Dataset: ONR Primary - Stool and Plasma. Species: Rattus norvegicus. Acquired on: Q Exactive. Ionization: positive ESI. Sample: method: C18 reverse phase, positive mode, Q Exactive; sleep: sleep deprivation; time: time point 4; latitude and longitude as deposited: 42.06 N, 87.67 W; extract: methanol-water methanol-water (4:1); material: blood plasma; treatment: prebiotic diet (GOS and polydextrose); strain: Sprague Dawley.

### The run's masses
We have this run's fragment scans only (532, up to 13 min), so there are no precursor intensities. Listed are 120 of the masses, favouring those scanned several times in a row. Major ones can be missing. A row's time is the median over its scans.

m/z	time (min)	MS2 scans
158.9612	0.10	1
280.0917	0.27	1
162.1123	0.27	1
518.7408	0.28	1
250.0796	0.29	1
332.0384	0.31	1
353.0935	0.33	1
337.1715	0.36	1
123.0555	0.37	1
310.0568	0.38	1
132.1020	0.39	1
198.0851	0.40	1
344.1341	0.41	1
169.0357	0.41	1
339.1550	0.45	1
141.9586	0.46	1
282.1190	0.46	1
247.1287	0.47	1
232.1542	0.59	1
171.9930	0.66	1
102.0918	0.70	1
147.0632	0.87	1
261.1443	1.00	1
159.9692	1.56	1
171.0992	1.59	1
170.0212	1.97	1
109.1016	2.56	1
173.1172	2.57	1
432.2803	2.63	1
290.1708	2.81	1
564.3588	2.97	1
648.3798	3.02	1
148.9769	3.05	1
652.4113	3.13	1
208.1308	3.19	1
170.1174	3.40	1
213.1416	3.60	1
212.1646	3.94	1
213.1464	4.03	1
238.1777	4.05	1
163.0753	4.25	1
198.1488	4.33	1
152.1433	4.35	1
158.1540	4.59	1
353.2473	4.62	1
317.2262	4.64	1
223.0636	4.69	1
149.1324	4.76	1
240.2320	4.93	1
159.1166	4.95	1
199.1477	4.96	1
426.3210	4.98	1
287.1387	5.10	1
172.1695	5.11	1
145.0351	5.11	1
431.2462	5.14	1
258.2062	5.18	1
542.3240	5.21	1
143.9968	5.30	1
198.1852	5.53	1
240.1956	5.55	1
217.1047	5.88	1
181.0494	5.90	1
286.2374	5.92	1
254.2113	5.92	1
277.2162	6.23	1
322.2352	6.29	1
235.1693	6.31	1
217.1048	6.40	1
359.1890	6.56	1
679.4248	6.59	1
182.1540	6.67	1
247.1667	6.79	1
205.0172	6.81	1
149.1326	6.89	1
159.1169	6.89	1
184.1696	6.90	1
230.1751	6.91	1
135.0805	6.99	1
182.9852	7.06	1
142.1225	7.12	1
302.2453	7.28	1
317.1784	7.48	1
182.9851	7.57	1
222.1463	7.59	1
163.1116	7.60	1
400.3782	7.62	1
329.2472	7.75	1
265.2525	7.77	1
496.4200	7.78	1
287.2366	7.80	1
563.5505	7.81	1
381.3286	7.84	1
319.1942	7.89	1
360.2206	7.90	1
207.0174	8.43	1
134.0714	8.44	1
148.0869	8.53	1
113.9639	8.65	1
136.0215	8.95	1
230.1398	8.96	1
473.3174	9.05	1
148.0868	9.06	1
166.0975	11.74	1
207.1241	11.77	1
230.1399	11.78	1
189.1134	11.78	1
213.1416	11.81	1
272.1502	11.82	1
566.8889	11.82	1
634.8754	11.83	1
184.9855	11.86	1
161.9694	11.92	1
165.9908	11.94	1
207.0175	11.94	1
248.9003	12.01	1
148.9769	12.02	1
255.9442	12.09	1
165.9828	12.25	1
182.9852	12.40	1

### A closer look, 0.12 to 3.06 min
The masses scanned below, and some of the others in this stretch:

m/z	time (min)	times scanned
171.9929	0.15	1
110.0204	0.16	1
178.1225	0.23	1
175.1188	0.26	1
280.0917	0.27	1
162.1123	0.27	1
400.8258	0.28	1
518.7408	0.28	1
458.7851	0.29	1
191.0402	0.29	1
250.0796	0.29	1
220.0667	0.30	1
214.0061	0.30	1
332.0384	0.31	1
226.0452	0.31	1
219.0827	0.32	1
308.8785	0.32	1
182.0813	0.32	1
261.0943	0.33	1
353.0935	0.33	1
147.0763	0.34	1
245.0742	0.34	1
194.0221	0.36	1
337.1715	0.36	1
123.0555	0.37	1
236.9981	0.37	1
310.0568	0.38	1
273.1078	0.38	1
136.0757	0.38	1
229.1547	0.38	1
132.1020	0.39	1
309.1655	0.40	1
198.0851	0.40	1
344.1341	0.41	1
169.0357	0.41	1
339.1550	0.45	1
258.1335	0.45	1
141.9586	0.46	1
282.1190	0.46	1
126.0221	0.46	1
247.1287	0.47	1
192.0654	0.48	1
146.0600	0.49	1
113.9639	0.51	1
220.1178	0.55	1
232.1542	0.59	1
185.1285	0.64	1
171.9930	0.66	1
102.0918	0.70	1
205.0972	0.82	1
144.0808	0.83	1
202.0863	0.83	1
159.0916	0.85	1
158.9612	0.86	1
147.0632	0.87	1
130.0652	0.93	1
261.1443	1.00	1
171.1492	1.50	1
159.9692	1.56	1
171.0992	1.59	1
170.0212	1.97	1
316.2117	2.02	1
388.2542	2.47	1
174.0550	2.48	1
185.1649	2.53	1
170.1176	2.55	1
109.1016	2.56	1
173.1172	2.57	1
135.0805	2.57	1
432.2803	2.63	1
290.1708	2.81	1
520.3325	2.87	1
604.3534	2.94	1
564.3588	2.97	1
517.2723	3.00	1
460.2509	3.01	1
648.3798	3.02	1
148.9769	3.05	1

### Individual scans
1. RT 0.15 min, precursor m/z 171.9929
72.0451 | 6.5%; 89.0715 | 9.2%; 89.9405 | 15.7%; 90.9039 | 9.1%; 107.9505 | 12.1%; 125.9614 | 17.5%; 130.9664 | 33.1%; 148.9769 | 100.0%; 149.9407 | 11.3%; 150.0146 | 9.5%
Likely inorganic or metal-containing ion.

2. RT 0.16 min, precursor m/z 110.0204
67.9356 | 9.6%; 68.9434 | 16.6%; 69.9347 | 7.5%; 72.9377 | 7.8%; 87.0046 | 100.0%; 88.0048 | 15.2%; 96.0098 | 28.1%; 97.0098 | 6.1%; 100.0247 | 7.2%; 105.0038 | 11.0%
Likely inorganic or metal-containing ion. This scan alone may not settle the call.

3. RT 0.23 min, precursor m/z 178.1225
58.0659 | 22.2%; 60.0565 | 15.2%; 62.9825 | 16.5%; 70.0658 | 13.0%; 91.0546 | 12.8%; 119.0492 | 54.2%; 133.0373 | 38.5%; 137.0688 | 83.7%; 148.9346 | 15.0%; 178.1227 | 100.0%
Tentative composition C11H16NO+.

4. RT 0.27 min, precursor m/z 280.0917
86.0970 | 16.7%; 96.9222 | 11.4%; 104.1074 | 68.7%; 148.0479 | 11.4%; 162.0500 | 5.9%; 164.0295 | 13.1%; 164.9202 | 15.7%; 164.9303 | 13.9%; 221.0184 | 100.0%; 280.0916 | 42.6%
Likely Glycero-3-phosphocholine, C[N+](C)(C)CCOP(=O)([O-])OCC(O)CO (C8H20NO6P, [M+Na]+). Likely class: Glycerophospholipids.
Ranked candidates for C8H20NO6P [M+Na]+: Glycero-3-phosphocholine, C[N+](C)(C)CCOP(=O)([O-])OCC(O)CO: 86%; beta-glycerylphosphocholine, C[N+](C)(C)CCOP(=O)([O-])OC(CO)CO: 3%; something else: 11%
Peaks: m/z 86.0970 C5H12N+; m/z 104.1074 C5H14NO+ choline; m/z 221.0184 C5H11NaO6P+ from *CCOP(=O)([O-])OCC(O)CO; m/z 280.0916 precursor

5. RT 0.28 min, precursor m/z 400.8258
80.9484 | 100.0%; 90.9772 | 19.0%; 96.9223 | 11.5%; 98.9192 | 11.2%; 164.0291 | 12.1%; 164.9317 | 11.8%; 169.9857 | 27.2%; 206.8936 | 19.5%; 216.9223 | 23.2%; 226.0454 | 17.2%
Likely inorganic or metal-containing ion.

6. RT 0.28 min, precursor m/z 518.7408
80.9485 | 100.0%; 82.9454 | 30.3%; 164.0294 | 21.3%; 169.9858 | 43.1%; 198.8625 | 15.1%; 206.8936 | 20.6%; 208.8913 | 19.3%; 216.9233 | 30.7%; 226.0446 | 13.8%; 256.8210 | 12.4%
Likely inorganic or metal-containing ion.

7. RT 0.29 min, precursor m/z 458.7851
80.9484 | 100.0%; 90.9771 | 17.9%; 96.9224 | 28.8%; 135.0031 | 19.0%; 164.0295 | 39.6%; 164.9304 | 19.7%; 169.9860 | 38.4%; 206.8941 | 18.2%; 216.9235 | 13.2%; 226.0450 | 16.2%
Likely inorganic or metal-containing ion.

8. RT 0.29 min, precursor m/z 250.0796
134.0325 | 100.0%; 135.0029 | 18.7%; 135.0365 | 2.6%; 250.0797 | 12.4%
Tentatively Deoxycytidine, N=c1ccn(C2CC(O)C(CO)O2)c(O)n1 or a related isomer (C9H13N3O4, [M+Na]+).
Ranked candidates for C9H13N3O4 [M+Na]+: Deoxycytidine, N=c1ccn(C2CC(O)C(CO)O2)c(O)n1: 49%; something else: 51%
Peaks: m/z 134.0325 C4H5N3NaO+; m/z 250.0797 precursor

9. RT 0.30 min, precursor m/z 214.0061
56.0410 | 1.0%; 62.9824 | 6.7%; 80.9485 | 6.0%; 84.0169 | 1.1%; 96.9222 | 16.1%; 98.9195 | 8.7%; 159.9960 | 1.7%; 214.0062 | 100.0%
Likely inorganic or metal-containing ion.

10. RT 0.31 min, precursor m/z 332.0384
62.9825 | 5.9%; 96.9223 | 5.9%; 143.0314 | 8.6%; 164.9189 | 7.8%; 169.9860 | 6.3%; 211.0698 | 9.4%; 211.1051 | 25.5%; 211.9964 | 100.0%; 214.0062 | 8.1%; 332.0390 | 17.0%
Candidate ion formulas, none certain: C9H19NO6PS2+, score 0.13.

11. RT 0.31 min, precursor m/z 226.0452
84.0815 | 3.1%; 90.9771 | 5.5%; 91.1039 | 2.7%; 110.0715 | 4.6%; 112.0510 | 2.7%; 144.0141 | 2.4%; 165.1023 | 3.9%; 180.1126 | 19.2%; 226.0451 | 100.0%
Small ions: 112.0510 C4H6N3O+.

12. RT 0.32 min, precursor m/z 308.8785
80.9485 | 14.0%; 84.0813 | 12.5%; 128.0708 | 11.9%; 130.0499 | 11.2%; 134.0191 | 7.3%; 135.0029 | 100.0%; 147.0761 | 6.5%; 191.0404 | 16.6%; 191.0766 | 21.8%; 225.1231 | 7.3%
Small ions: 84.0813 C5H10N+.

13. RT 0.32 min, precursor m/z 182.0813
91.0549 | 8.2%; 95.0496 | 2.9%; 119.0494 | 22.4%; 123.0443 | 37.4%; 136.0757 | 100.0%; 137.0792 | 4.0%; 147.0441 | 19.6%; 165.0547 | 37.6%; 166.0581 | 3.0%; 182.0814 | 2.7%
Level 2: Tyrosine | C9H11NO3 | [M+H]+ | NC(Cc1ccc(O)cc1)C(=O)O.
Peaks: m/z 91.0549 C7H7+ (loss of C2H5NO3); m/z 95.0496 C6H7O+ (loss of C3H5NO2); m/z 119.0494 C8H7O+ (loss of CH5NO2); m/z 123.0443 C7H7O2+ (loss of C2H5NO); m/z 136.0757 C8H10NO+ (loss of CH2O2); m/z 147.0441 C9H7O2+ (loss of H2O + NH3); m/z 165.0547 C9H9O3+ (loss of NH3); m/z 182.0814 precursor

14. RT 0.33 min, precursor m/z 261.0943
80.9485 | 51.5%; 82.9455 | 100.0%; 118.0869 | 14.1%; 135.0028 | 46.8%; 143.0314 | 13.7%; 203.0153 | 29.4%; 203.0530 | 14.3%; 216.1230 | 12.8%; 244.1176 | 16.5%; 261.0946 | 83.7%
Unknown.

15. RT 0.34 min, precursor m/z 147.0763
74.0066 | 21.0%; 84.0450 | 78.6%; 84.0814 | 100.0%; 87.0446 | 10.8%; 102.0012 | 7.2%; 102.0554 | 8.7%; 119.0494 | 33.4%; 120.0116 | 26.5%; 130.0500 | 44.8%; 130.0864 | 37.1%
Likely Glutamine, NC(=O)CCC(N)C(=O)O (C5H10N2O3, [M+H]+).

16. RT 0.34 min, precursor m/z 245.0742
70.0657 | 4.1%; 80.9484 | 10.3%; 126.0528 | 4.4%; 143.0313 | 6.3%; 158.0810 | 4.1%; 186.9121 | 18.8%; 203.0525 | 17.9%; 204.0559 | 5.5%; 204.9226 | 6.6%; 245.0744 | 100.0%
C7H14N2NaO6+; most likely C7H14N2O6 as [M+Na]+. No structure assigned.

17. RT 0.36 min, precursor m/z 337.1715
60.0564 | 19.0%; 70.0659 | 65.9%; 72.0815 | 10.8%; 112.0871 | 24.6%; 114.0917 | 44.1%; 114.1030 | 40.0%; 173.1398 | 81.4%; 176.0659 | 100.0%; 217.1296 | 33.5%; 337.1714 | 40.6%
C12H25N4O7+; most likely C12H24N4O7 as [M+H]+. No structure assigned. This scan alone may not settle the call.
Ranked candidates for C12H24N4O7 [M+H]+: N2-Fructopyranosylarginine, N=C(N)NCCCC(NCC1(O)OCC(O)C(O)C1O)C(=O)O: 9%; NC(N)=NCCCC(NCC(=O)C(O)C(O)C(O)CO)C(=O)O: 5%; NC(N)=NCCCC(NC1C(O)OC(CO)C(O)C1O)C(=O)O: 3%; something else: 83%
Peaks: m/z 70.0659 C4H8N+; m/z 72.0815 C4H10N+; m/z 112.0871 C5H10N3+; m/z 114.0917 C6H12NO+; m/z 114.1030 C5H12N3+; m/z 173.1398 C7H17N4O+; m/z 217.1296 C8H17N4O3+; m/z 337.1714 precursor

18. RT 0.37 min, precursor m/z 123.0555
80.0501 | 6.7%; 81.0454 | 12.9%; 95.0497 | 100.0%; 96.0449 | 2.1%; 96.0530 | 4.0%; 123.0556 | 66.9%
Ion formula C6H7N2O+; adduct and structure open.

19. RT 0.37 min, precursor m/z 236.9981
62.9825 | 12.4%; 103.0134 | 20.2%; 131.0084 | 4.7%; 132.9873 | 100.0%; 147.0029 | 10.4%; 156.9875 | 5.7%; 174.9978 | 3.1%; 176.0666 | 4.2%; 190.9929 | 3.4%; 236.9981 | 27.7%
Likely inorganic or metal-containing ion. This scan alone may not settle the call.

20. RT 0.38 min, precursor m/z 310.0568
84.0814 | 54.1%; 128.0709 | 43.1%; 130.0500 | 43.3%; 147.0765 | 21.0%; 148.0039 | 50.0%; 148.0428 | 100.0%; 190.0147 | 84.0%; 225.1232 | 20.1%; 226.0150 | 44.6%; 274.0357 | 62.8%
Tentative composition C8H17NNaO8S+. The call may need more than this one scan.
Ranked candidates for C8H17NO8S [M+Na]+: O=CC(NCCS(=O)(=O)O)C(O)C(O)C(O)CO (in silico): 10%; something else: 90%
Peaks: m/z 84.0814 C5H10N+; m/z 128.0709 C6H10NO2+; m/z 130.0500 C5H8NO3+; m/z 148.0039 C2H7NNaO3S+; m/z 148.0428 C5H10NO2S+; m/z 190.0147 C4H9NNaO4S+

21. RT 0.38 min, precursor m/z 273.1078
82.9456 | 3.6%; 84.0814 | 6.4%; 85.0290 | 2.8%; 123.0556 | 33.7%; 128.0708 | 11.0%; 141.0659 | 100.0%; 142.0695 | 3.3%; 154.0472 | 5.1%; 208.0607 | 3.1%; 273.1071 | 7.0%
C11H17N2O6+; most likely C11H16N2O6 as [M+H]+. No structure assigned.
Peaks: m/z 84.0814 C5H10N+; m/z 123.0556 C6H7N2O+; m/z 128.0708 C6H10NO2+; m/z 141.0659 C6H9N2O2+; m/z 273.1071 precursor

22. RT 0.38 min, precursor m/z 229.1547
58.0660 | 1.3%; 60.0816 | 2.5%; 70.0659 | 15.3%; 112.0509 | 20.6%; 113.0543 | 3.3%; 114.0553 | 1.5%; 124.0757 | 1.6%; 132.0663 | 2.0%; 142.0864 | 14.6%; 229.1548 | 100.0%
Tentative composition C11H21N2O3+.
Peaks: m/z 58.0660 C3H8N+; m/z 60.0816 C3H10N+; m/z 70.0659 C4H8N+; m/z 124.0757 C7H10NO+; m/z 132.0663 C5H10NO3+ (loss of C6H11N); m/z 142.0864 C7H12NO2+ (loss of C4H9NO); m/z 229.1548 precursor

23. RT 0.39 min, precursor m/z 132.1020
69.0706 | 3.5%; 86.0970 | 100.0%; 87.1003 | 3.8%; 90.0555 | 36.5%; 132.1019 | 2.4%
Tentatively Leucine, CC(C)CC(N)C(=O)O or a related isomer (C6H13NO2, [M+H]+).
Peaks: m/z 86.0970 C5H12N+ (loss of CH2O2); m/z 90.0555 C3H8NO2+ (loss of C3H6); m/z 132.1019 precursor

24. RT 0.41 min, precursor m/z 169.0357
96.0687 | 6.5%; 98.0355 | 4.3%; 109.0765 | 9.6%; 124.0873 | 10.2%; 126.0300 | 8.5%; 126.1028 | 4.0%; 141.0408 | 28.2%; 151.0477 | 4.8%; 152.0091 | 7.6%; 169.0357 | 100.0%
Likely Uric acid, O=c1[nH]c(=O)c2[nH]c(O)nc2[nH]1 (C5H4N4O3, [M+H]+).
Ranked candidates for C5H4N4O3 [M+H]+: Uric acid, O=c1[nH]c(=O)c2[nH]c(O)nc2[nH]1: 85%; 2,4-dihydro-1H-pyrazolo[4,3-d]pyrimidine-3,5,7-trione, O=c1[nH]c(=O)c2[nH][nH]c(=O)c2[nH]1: 4%; something else: 11%
Peaks: m/z 98.0355 C3H4N3O+ (loss of C2HNO2); m/z 126.0300 C4H4N3O2+ (loss of HNCO); m/z 141.0408 C4H5N4O2+ (loss of CO); m/z 169.0357 precursor

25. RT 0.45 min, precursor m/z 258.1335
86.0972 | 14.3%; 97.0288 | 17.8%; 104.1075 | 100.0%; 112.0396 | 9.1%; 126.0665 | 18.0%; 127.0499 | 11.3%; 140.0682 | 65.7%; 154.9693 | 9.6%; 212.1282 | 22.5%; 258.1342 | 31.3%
Ion formula C12H20NO5+; adduct and structure open. This scan alone may not settle the call.
Peaks: m/z 86.0972 C5H12N+; m/z 97.0288 C5H5O2+; m/z 104.1075 C5H14NO+; m/z 112.0396 C5H6NO2+; m/z 212.1282 C11H18NO3+ (loss of CH2O2); m/z 258.1342 precursor

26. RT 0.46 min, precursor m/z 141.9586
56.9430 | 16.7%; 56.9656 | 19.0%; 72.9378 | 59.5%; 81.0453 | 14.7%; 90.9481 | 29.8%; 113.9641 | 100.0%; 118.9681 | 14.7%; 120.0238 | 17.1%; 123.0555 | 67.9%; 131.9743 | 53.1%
Reads as iron adduct ion (FeC3H4NO2+).

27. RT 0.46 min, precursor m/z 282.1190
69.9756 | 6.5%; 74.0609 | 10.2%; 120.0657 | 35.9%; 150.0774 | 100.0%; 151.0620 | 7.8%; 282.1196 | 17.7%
Tentative composition C11H16N5O4+.
Peaks: m/z 74.0609 C3H8NO+; m/z 120.0657 C4H10NO3+; m/z 150.0774 C6H8N5+; m/z 151.0620 C6H7N4O+; m/z 282.1196 precursor

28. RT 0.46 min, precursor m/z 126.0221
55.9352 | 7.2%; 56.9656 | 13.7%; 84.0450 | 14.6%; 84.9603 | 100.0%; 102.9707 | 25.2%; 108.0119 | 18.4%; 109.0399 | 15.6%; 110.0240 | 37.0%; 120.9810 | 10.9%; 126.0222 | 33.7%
Likely Taurine, NCCS(=O)(=O)O (C2H7NO3S, [M+H]+). Some main peaks are unassigned, so the spectrum may be mixed.

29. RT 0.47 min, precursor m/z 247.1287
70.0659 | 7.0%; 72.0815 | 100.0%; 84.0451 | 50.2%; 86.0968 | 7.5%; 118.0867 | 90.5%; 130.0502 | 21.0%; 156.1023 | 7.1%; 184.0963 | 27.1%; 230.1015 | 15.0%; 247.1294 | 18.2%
Likely gamma-glutamylvaline, CC(C)C(NC(=O)CCC(N)C(=O)O)C(=O)O (C10H18N2O5, [M+H]+). Likely class: Carboxylic acids and derivatives.
Ranked candidates for C10H18N2O5 [M+H]+: gamma-glutamylvaline, CC(C)C(NC(=O)CCC(N)C(=O)O)C(=O)O: 71%; 2-amino-5-[[(1S)-1-carboxybutyl]amino]-5-oxopentanoic acid, CCCC(NC(=O)CCC(N)C(=O)O)C(=O)O: 4%; something else: 25%
Peaks: m/z 70.0659 C4H8N+; m/z 72.0815 C4H10N+ valine immonium; m/z 84.0451 C4H6NO+; m/z 86.0968 C5H12N+; m/z 118.0867 C5H12NO2+ from *NC(C(=O)O)C(C)C; m/z 130.0502 C5H8NO3+ from *C(=O)CCC(N)C(=O)O; m/z 156.1023 C8H14NO2+ (loss of C2H5NO3); m/z 184.0963 C9H14NO3+ (loss of CH5NO2); m/z 247.1294 precursor

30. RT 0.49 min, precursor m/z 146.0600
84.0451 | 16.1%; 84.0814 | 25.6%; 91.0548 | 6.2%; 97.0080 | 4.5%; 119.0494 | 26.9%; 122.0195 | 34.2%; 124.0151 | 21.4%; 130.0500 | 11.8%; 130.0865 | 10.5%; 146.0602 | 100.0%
Ion formula C9H8NO+; adduct and structure open. This scan alone may not settle the call.

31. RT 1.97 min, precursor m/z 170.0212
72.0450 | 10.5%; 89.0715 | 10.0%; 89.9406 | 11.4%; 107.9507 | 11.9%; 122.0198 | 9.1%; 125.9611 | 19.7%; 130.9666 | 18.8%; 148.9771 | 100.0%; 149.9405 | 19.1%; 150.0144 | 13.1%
Likely inorganic or metal-containing ion.

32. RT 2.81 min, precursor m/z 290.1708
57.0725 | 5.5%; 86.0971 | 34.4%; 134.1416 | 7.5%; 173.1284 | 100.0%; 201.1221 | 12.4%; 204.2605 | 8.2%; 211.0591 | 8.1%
C12H24N3O5+; most likely C12H23N3O5 as [M+H]+. No structure assigned.
Peaks: m/z 86.0971 C5H12N+; m/z 173.1284 C8H17N2O2+

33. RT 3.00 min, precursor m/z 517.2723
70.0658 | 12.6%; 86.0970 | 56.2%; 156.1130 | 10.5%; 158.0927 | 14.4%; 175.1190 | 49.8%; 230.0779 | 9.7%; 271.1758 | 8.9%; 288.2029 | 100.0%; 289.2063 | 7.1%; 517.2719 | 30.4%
C20H37N8O8+; most likely C20H36N8O8 as [M+H]+. No structure assigned.
Peaks: m/z 70.0658 C4H8N+; m/z 86.0970 C5H12N+; m/z 156.1130 C7H14N3O+; m/z 158.0927 C6H12N3O2+; m/z 175.1190 C6H15N4O2+; m/z 230.0779 C8H12N3O5+; m/z 288.2029 C12H26N5O3+; m/z 517.2719 precursor

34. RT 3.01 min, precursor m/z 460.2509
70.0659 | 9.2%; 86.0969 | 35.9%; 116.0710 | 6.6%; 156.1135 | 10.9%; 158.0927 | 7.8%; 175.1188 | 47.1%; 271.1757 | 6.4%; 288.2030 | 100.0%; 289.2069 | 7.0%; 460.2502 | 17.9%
C18H34N7O7+; most likely C18H33N7O7 as [M+H]+. No structure assigned.
Peaks: m/z 70.0659 C4H8N+; m/z 86.0969 C5H12N+; m/z 116.0710 C5H10NO2+; m/z 156.1135 C7H14N3O+; m/z 158.0927 C6H12N3O2+; m/z 175.1188 C6H15N4O2+; m/z 288.2030 C12H26N5O3+; m/z 460.2502 precursor

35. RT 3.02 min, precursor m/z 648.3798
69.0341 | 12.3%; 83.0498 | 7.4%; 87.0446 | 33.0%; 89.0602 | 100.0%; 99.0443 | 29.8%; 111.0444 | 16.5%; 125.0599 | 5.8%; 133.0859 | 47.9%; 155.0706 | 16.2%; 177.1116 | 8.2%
C28H58NO15+; most likely C28H54O15 as [M+NH4]+. No structure assigned.
Peaks: m/z 69.0341 C4H5O+; m/z 83.0498 C5H7O+; m/z 87.0446 C4H7O2+; m/z 89.0602 C4H9O2+; m/z 99.0443 C5H7O2+; m/z 111.0444 C6H7O2+; m/z 125.0599 C7H9O2+; m/z 133.0859 C6H13O3+; m/z 155.0706 C8H11O3+; m/z 177.1116 C8H17O4+

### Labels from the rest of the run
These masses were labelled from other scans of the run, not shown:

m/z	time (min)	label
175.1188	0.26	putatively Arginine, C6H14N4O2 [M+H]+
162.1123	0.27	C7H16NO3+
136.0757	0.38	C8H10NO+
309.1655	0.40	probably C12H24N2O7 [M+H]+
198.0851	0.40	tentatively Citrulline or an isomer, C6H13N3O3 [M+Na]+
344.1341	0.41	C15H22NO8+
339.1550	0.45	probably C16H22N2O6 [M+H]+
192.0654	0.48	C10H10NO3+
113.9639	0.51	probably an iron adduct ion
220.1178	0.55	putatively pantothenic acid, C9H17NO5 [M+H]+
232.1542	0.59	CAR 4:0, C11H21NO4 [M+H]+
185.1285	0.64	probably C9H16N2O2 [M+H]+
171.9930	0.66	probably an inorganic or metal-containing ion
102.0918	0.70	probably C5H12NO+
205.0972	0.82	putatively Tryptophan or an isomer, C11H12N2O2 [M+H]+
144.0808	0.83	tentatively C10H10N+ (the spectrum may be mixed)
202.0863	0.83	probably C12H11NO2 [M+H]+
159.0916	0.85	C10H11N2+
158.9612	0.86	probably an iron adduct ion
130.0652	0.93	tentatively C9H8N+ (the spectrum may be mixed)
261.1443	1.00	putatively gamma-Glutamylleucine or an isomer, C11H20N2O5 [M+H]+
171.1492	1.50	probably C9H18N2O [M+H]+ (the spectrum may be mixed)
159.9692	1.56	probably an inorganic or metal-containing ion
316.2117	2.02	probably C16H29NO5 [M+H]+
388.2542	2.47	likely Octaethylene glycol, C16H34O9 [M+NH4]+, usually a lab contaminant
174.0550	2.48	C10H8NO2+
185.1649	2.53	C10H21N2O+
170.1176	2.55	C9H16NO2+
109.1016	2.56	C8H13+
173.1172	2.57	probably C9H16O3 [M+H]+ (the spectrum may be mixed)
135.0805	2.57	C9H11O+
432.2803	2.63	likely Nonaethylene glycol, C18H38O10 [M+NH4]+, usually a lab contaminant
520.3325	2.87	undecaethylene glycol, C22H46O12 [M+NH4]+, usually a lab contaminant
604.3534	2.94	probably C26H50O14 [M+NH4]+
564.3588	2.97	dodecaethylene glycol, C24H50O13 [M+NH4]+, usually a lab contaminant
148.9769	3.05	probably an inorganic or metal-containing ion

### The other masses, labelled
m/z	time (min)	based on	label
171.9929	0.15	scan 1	probably an inorganic or metal-containing ion
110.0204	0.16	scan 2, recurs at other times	probably an inorganic or metal-containing ion (perhaps background, or a peak's tail)
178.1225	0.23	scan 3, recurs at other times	tentatively C11H16NO+ (perhaps background, or a peak's tail)
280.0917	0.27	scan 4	likely Glycero-3-phosphocholine, C8H20NO6P [M+Na]+
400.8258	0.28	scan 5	probably an inorganic or metal-containing ion
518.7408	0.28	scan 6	probably an inorganic or metal-containing ion
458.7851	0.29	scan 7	probably an inorganic or metal-containing ion
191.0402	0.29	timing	probably [M+2Na-H]+ of the molecule that gives 147.0763 (likely Glutamine)
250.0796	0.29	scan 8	tentatively Deoxycytidine or an isomer, C9H13N3O4 [M+Na]+
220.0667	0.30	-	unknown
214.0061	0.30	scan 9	probably an inorganic or metal-containing ion
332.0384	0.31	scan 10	unknown
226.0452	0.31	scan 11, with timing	probably [M+2Na-H]+ of the molecule that gives 182.0813 (putatively Tyrosine)
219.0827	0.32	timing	probably [M+2Na-H]+ of the molecule that gives 175.1188 (putatively Arginine)
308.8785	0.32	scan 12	unknown
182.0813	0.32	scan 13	putatively Tyrosine, C9H11NO3 [M+H]+
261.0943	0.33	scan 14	unknown
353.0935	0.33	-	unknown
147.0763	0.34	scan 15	likely Glutamine, C5H10N2O3 [M+H]+
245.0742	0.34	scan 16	probably C7H14N2O6 [M+Na]+
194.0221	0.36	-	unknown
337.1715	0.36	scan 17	probably C12H24N4O7 [M+H]+
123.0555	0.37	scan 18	probably C6H7N2O+
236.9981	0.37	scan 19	probably an inorganic or metal-containing ion
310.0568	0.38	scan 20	tentatively C8H17NNaO8S+
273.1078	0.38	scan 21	probably C11H16N2O6 [M+H]+
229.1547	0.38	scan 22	tentatively C11H21N2O3+
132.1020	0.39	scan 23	tentatively Leucine or an isomer, C6H13NO2 [M+H]+
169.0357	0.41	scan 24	likely Uric acid, C5H4N4O3 [M+H]+
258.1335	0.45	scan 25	probably C12H20NO5+
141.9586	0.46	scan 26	probably an iron adduct ion
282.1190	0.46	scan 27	tentatively C11H16N5O4+
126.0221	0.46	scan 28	likely Taurine, C2H7NO3S [M+H]+ (the spectrum may be mixed)
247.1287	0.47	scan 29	likely gamma-glutamylvaline, C10H18N2O5 [M+H]+
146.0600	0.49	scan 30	probably C9H8NO+
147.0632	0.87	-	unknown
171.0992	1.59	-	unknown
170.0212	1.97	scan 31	probably an inorganic or metal-containing ion
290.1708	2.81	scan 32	probably C12H23N3O5 [M+H]+
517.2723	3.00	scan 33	probably C20H36N8O8 [M+H]+
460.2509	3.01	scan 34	probably C18H33N7O7 [M+H]+
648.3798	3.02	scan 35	probably C28H54O15 [M+NH4]+

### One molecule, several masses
- At 0.26 min, 2 masses probably come from one molecule, putatively Arginine (C6H14N4O2): 175.1188 [M+H]+ and 219.0827 [M+2Na-H]+.
- At 0.32 min, 2 masses probably come from one molecule, putatively Tyrosine (C9H11NO3): 182.0813 [M+H]+ and 226.0452 [M+2Na-H]+.
- At 0.34 min, 2 masses probably come from one molecule, likely Glutamine (C5H10N2O3): 147.0763 [M+H]+ and 191.0402 [M+2Na-H]+.